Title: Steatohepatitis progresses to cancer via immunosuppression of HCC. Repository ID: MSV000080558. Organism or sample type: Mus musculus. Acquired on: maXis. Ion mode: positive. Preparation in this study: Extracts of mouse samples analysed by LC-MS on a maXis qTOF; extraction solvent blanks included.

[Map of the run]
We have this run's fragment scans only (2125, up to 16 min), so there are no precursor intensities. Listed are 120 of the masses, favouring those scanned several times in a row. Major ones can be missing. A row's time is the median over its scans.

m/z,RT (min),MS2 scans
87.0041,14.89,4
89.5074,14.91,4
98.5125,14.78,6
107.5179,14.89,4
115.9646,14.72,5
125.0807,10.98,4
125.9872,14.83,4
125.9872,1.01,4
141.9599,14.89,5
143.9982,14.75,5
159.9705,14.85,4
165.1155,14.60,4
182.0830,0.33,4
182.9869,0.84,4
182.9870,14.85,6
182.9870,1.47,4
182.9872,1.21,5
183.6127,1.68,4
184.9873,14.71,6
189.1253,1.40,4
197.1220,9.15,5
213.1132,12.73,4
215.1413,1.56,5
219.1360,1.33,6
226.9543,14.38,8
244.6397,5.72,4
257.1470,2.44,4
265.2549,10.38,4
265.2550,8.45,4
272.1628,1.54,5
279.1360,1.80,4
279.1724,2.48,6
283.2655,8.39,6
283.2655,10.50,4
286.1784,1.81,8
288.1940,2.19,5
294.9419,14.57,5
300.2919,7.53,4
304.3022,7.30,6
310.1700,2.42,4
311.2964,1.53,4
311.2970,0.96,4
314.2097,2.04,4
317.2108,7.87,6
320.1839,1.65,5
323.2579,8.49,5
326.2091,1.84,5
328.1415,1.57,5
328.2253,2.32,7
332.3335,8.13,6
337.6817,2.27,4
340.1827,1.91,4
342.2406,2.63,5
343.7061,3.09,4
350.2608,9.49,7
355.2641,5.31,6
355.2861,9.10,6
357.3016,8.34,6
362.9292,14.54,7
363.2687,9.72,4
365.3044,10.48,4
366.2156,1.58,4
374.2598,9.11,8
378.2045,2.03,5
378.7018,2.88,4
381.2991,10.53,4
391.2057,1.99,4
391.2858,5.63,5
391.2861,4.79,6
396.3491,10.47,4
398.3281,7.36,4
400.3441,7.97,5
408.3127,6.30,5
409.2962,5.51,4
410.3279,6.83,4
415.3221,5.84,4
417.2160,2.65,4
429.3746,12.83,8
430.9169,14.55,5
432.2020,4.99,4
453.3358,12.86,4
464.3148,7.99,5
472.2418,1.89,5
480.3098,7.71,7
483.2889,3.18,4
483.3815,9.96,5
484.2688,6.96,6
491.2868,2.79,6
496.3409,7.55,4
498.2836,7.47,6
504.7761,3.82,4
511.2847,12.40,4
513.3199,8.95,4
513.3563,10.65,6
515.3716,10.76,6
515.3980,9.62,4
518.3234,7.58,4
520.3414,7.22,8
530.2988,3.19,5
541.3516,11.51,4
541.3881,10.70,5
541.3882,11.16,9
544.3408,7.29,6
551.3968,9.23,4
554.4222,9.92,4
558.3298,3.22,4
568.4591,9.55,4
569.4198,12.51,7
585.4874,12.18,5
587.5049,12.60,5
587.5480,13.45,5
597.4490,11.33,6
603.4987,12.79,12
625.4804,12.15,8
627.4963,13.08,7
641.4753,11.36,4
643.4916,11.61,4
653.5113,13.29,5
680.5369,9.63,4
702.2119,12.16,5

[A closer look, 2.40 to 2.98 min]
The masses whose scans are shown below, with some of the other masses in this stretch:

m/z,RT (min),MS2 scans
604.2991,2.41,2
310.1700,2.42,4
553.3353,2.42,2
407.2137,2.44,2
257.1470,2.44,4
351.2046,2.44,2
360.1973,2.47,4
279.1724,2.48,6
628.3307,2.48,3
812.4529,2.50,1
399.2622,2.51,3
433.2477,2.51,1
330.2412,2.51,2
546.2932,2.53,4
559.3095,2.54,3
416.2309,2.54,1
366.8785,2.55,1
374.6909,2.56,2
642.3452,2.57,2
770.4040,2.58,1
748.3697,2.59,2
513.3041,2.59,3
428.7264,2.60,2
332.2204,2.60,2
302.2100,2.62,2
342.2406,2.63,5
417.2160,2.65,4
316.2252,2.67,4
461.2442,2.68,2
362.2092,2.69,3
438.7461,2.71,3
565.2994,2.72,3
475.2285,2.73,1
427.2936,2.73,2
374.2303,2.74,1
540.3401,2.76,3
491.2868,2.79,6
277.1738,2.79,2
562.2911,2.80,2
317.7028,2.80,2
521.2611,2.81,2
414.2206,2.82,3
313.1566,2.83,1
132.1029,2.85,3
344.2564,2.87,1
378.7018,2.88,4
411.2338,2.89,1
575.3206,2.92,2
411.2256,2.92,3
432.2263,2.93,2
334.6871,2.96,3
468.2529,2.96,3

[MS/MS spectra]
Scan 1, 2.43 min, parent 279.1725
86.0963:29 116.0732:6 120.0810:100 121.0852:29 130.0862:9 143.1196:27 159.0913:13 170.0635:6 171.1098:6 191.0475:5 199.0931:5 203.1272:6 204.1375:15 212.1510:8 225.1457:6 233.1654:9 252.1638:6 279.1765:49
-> [M+H]+ of C15H22N2O3; a weak lead is H-Phe-Leu-OH, CC(C)CC(NC(=O)C(N)Cc1ccccc1)C(=O)O or something close to it. Class: Carboxylic acids and derivatives.
Assigned peaks: 86.0963 = C5H12N+; 116.0732 = C5H10NO2+; 120.0810 = C8H10N+; 130.0862 = C6H12NO2+; 143.1196 = C7H15N2O+; 159.0913 = C10H11N2+; 204.1375 = C13H18NO+; 233.1654 = C14H21N2O+; 252.1638 = C14H22NO3+

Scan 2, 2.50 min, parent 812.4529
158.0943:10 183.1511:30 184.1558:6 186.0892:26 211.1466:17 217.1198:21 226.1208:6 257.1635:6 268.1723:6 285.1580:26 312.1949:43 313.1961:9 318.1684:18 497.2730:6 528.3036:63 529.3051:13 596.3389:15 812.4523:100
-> Ion C36H62N9O12+, likely [M+H]+ of C36H61N9O12; structure open.
Assigned peaks: 158.0943 = C6H12N3O2+; 183.1511 = C10H19N2O+; 186.0892 = C7H12N3O3+; 211.1466 = C11H19N2O2+; 226.1208 = C10H16N3O3+; 812.4523 = C36H62N9O12+ precursor

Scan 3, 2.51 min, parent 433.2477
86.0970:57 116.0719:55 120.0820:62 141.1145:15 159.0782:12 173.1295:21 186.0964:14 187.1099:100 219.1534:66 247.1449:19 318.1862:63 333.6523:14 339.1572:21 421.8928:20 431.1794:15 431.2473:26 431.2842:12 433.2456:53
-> Ion formula probably C22H33N4O5+.
Structure candidates for C22H32N4O5 [M+H]+, most likely first: 31% CC(NC(=O)C(NC(=O)C(N)Cc1ccccc1)C(C)C)C(=O)N1CCCC1C(=O)O; 69% other
Assigned peaks: 86.0970 = C5H12N+; 116.0719 = C5H10NO2+; 120.0820 = C8H10N+; 141.1145 = C6H13N4+; 159.0782 = C6H11N2O3+; 173.1295 = C8H17N2O2+; 187.1099 = C8H15N2O3+; 247.1449 = C14H19N2O2+; 433.2456 = C22H33N4O5+ precursor

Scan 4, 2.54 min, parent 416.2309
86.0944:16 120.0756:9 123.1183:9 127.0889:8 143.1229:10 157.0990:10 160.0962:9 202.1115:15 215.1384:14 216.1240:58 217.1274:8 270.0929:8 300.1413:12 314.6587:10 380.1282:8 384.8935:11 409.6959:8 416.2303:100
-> Ion formula probably C20H34NO8+. A better scan would help confirm this.

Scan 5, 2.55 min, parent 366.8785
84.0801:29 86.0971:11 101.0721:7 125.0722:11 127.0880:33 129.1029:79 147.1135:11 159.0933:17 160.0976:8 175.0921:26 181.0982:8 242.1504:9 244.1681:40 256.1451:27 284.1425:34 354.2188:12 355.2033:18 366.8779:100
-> By mass alone: 101.0721 C4H9N2O+, 86.0971 C5H12N+, 84.0801 C5H10N+. Commonly read as 84.0801 (lysine or pipecolate immonium), though other structures fit.

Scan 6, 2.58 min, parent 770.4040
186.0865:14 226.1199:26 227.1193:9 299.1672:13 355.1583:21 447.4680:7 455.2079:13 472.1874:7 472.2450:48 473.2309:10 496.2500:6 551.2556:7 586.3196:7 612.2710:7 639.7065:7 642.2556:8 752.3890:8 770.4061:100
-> Precursor loses H2O to 752.3890.

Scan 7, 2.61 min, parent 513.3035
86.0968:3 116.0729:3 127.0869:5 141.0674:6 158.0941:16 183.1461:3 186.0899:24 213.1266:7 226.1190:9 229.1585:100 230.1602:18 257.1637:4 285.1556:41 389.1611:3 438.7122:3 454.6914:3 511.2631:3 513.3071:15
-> Ion C23H41N6O7+, likely [M+H]+ of C23H40N6O7; structure open.
Assigned peaks: 127.0869 = C6H11N2O+; 141.0674 = C6H9N2O2+; 158.0941 = C6H12N3O2+; 226.1190 = C10H16N3O3+; 513.3071 = C23H41N6O7+ precursor

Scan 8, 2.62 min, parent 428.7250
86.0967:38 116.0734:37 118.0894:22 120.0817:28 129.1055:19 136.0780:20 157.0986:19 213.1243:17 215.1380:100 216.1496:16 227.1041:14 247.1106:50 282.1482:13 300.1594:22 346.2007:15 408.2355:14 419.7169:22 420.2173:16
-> By mass alone: 86.0967 C5H12N+. Commonly read as 86.0967 (leucine or isoleucine immonium), though other structures fit.

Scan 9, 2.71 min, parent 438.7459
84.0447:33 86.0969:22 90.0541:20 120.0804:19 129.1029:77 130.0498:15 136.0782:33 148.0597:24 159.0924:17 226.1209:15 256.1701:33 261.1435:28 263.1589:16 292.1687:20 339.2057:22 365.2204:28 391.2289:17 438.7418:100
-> By mass alone: 90.0541 C3H8NO2+, 86.0969 C5H12N+. Commonly read as 86.0969 (leucine or isoleucine immonium), though other structures fit.

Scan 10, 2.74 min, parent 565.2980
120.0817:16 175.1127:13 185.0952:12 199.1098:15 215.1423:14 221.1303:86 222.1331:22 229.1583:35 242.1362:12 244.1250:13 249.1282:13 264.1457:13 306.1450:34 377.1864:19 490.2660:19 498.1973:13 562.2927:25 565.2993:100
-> Ion C26H41N6O8+, likely [M+H]+ of C26H40N6O8; structure open. Class: Polypeptides. A better scan would help confirm this.
Assigned peaks: 120.0817 = C8H10N+; 175.1127 = C12H15O+; 199.1098 = C9H15N2O3+; 221.1303 = C12H17N2O2+; 242.1362 = C7H20N3O6+; 244.1250 = C5H18N5O6+; 249.1282 = C18H17O+; 490.2660 = C24H36N5O6+; 565.2993 = C26H41N6O8+ precursor

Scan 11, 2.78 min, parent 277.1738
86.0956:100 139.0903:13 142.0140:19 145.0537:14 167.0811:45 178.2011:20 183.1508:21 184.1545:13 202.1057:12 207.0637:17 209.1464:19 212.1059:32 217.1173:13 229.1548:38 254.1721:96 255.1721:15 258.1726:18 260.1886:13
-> By mass alone: 86.0956 C5H12N+. Commonly read as 86.0956 (leucine or isoleucine immonium), though other structures fit.

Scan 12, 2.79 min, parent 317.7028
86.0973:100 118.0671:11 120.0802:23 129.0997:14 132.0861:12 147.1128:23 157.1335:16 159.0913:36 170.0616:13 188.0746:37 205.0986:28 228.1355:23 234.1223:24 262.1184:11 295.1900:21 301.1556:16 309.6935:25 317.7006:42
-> By mass alone: 86.0973 C5H12N+. Commonly read as 86.0973 (leucine or isoleucine immonium), though other structures fit.

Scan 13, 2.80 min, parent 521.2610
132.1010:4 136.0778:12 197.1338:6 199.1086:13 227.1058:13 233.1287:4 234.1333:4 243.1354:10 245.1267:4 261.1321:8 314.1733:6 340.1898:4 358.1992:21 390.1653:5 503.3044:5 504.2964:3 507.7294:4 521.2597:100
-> Ion formula probably C23H38N4NaO8+. Another ion of the same compound would help confirm this.
Assigned peaks: 136.0778 = C8H10NO+; 197.1338 = C15H17+; 234.1333 = C10H20NO5+; 390.1653 = C17H25N3NaO6+; 521.2597 = C23H38N4NaO8+ precursor

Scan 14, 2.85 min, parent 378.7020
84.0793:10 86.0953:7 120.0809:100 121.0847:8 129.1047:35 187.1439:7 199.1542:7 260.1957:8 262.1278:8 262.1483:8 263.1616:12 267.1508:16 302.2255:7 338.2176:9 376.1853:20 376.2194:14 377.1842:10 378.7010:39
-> By mass alone: 129.1047 C6H13N2O+, 86.0953 C5H12N+.

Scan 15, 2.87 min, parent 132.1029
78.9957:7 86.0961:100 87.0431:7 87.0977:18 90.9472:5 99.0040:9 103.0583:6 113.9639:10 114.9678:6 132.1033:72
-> Ion C6H14NO2+, likely [M+H]+ of C6H13NO2; structure open. Class: Carboxylic acids and derivatives. A better scan would help confirm this.
Structure candidates for C6H13NO2 [M+H]+, most likely first: 26% Leucine, CC(C)CC(N)C(=O)O; 11% Isoleucine, CCC(C)C(N)C(=O)O; 5% Norleucine, CCCCC(N)C(=O)O; 58% other
Assigned peaks: 86.0961 = C5H12N+; 87.0431 = C4H7O2+; 132.1033 = C6H14NO2+ precursor

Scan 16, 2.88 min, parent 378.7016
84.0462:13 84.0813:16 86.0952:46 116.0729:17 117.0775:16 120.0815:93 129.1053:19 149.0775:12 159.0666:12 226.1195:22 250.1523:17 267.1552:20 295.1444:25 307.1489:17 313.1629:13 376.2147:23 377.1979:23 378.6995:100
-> By mass alone: 116.0729 C5H10NO2+, 86.0952 C5H12N+, 84.0813 C5H10N+, 84.0462 C4H6NO+. Commonly read as 86.0952 (leucine or isoleucine immonium), 84.0813 (lysine or pipecolate immonium), though other structures fit.

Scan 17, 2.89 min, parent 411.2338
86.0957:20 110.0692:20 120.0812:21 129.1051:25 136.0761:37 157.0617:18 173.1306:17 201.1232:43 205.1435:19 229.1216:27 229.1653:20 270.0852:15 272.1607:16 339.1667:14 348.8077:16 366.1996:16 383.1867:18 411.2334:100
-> By mass alone: 86.0957 C5H12N+. Commonly read as 86.0957 (leucine or isoleucine immonium), though other structures fit.

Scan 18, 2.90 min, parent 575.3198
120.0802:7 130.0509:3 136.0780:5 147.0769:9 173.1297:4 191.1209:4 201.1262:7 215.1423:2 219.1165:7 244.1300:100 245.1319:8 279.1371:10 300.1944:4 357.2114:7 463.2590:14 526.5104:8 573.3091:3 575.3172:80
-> Ion formula probably C26H44N6NaO7+. Another ion of the same compound would help confirm this.
Assigned peaks: 136.0780 = C8H10NO+; 147.0769 = C5H11N2O3+; 575.3172 = C26H44N6NaO7+ precursor

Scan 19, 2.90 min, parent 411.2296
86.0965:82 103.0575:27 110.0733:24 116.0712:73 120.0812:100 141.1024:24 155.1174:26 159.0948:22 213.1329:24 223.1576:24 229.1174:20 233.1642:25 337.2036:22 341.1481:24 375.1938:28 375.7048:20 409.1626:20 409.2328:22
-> Ion formula probably C19H31N4O6+. Another ion of the same compound would help confirm this.
Assigned peaks: 86.0965 = C5H12N+; 116.0712 = C5H10NO2+; 120.0812 = C8H10N+; 141.1024 = C7H13N2O+; 155.1174 = C8H15N2O+; 341.1481 = C14H21N4O6+

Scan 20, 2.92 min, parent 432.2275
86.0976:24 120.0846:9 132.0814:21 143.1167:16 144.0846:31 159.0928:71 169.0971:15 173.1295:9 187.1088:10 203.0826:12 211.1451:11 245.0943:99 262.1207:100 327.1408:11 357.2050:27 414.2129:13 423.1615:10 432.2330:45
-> By mass alone: 86.0976 C5H12N+. Commonly read as 86.0976 (leucine or isoleucine immonium), though other structures fit.

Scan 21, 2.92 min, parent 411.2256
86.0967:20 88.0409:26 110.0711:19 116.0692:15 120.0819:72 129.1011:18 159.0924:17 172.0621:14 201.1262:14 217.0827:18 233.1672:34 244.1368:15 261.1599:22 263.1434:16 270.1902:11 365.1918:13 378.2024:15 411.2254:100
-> Ion formula probably C19H31N4O6+. Another ion of the same compound would help confirm this.
Assigned peaks: 86.0967 = C5H12N+; 88.0409 = C3H6NO2+; 110.0711 = C5H8N3+; 120.0819 = C8H10N+; 159.0924 = C10H11N2+; 172.0621 = C7H10NO4+; 201.1262 = C9H17N2O3+; 217.0827 = C8H13N2O5+; 233.1672 = C14H21N2O+; 244.1368 = C15H18NO2+; 270.1902 = C18H24NO+; 411.2254 = C19H31N4O6+ precursor

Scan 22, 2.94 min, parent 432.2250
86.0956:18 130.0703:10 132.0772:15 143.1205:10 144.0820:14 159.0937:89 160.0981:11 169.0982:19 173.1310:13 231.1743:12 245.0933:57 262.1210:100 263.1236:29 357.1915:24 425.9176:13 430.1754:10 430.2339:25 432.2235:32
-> Precursor loses C2H5NO2 to 357.1915. By mass alone: 143.1205 C7H15N2O+, 86.0956 C5H12N+. Commonly read as 86.0956 (leucine or isoleucine immonium), though other structures fit.

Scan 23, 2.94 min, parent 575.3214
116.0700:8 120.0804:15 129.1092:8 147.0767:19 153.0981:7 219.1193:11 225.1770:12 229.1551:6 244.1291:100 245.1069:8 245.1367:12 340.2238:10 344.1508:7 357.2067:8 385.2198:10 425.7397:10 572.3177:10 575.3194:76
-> Ion formula probably C26H44N6NaO7+. Another ion of the same compound would help confirm this.
Assigned peaks: 147.0767 = C5H11N2O3+; 575.3194 = C26H44N6NaO7+ precursor

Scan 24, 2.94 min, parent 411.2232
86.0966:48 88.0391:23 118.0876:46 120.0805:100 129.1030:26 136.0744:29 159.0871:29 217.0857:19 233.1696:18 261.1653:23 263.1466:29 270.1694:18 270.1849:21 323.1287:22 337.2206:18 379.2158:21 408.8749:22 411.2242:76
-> Ion formula probably C19H31N4O6+. Another ion of the same compound would help confirm this.
Assigned peaks: 86.0966 = C5H12N+; 88.0391 = C3H6NO2+; 118.0876 = C5H12NO2+; 120.0805 = C8H10N+; 129.1030 = C6H13N2O+; 159.0871 = C5H11N4O2+; 323.1287 = C15H19N2O6+; 411.2242 = C19H31N4O6+ precursor

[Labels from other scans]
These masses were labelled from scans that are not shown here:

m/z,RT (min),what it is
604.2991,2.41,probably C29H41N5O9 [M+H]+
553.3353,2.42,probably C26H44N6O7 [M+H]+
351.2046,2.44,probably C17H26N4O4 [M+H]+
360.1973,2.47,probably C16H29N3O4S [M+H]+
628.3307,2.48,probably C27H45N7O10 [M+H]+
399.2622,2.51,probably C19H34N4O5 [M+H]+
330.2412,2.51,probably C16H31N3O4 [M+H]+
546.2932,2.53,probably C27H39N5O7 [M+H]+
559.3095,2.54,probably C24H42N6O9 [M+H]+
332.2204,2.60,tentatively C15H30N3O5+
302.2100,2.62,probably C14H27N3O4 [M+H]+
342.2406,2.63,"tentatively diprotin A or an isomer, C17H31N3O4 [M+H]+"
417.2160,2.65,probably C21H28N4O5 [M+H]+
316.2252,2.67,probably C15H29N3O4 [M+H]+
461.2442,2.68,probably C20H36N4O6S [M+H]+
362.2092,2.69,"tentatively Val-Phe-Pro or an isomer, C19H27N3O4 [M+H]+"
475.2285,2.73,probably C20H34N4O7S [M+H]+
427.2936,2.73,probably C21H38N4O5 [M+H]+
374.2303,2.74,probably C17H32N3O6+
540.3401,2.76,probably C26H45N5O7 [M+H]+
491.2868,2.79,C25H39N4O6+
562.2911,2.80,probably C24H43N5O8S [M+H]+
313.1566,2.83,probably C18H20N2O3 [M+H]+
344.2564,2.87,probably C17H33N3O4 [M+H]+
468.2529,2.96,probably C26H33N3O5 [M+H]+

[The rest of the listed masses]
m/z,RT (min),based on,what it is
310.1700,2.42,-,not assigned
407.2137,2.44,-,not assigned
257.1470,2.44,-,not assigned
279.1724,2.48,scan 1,"tentatively H-Phe-Leu-OH or an isomer, C15H22N2O3 [M+H]+"
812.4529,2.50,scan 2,probably C36H61N9O12 [M+H]+
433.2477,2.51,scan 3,tentatively C22H33N4O5+
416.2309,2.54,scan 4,tentatively C20H34NO8+
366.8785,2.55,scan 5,not assigned
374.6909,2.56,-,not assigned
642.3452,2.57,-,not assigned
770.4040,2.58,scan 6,not assigned
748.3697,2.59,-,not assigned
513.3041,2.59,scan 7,probably C23H40N6O7 [M+H]+
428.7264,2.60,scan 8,not assigned
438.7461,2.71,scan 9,not assigned
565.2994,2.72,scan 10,probably C26H40N6O8 [M+H]+
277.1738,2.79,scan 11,not assigned
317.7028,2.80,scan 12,not assigned
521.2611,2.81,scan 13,tentatively C23H38N4NaO8+
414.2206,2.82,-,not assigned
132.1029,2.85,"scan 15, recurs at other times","probably C6H13NO2 [M+H]+ (perhaps background, or a peak's tail)"
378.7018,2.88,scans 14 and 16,not assigned
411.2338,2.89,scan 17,not assigned
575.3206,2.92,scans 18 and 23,tentatively C26H44N6NaO7+
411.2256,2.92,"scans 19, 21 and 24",tentatively C19H31N4O6+
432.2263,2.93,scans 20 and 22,not assigned
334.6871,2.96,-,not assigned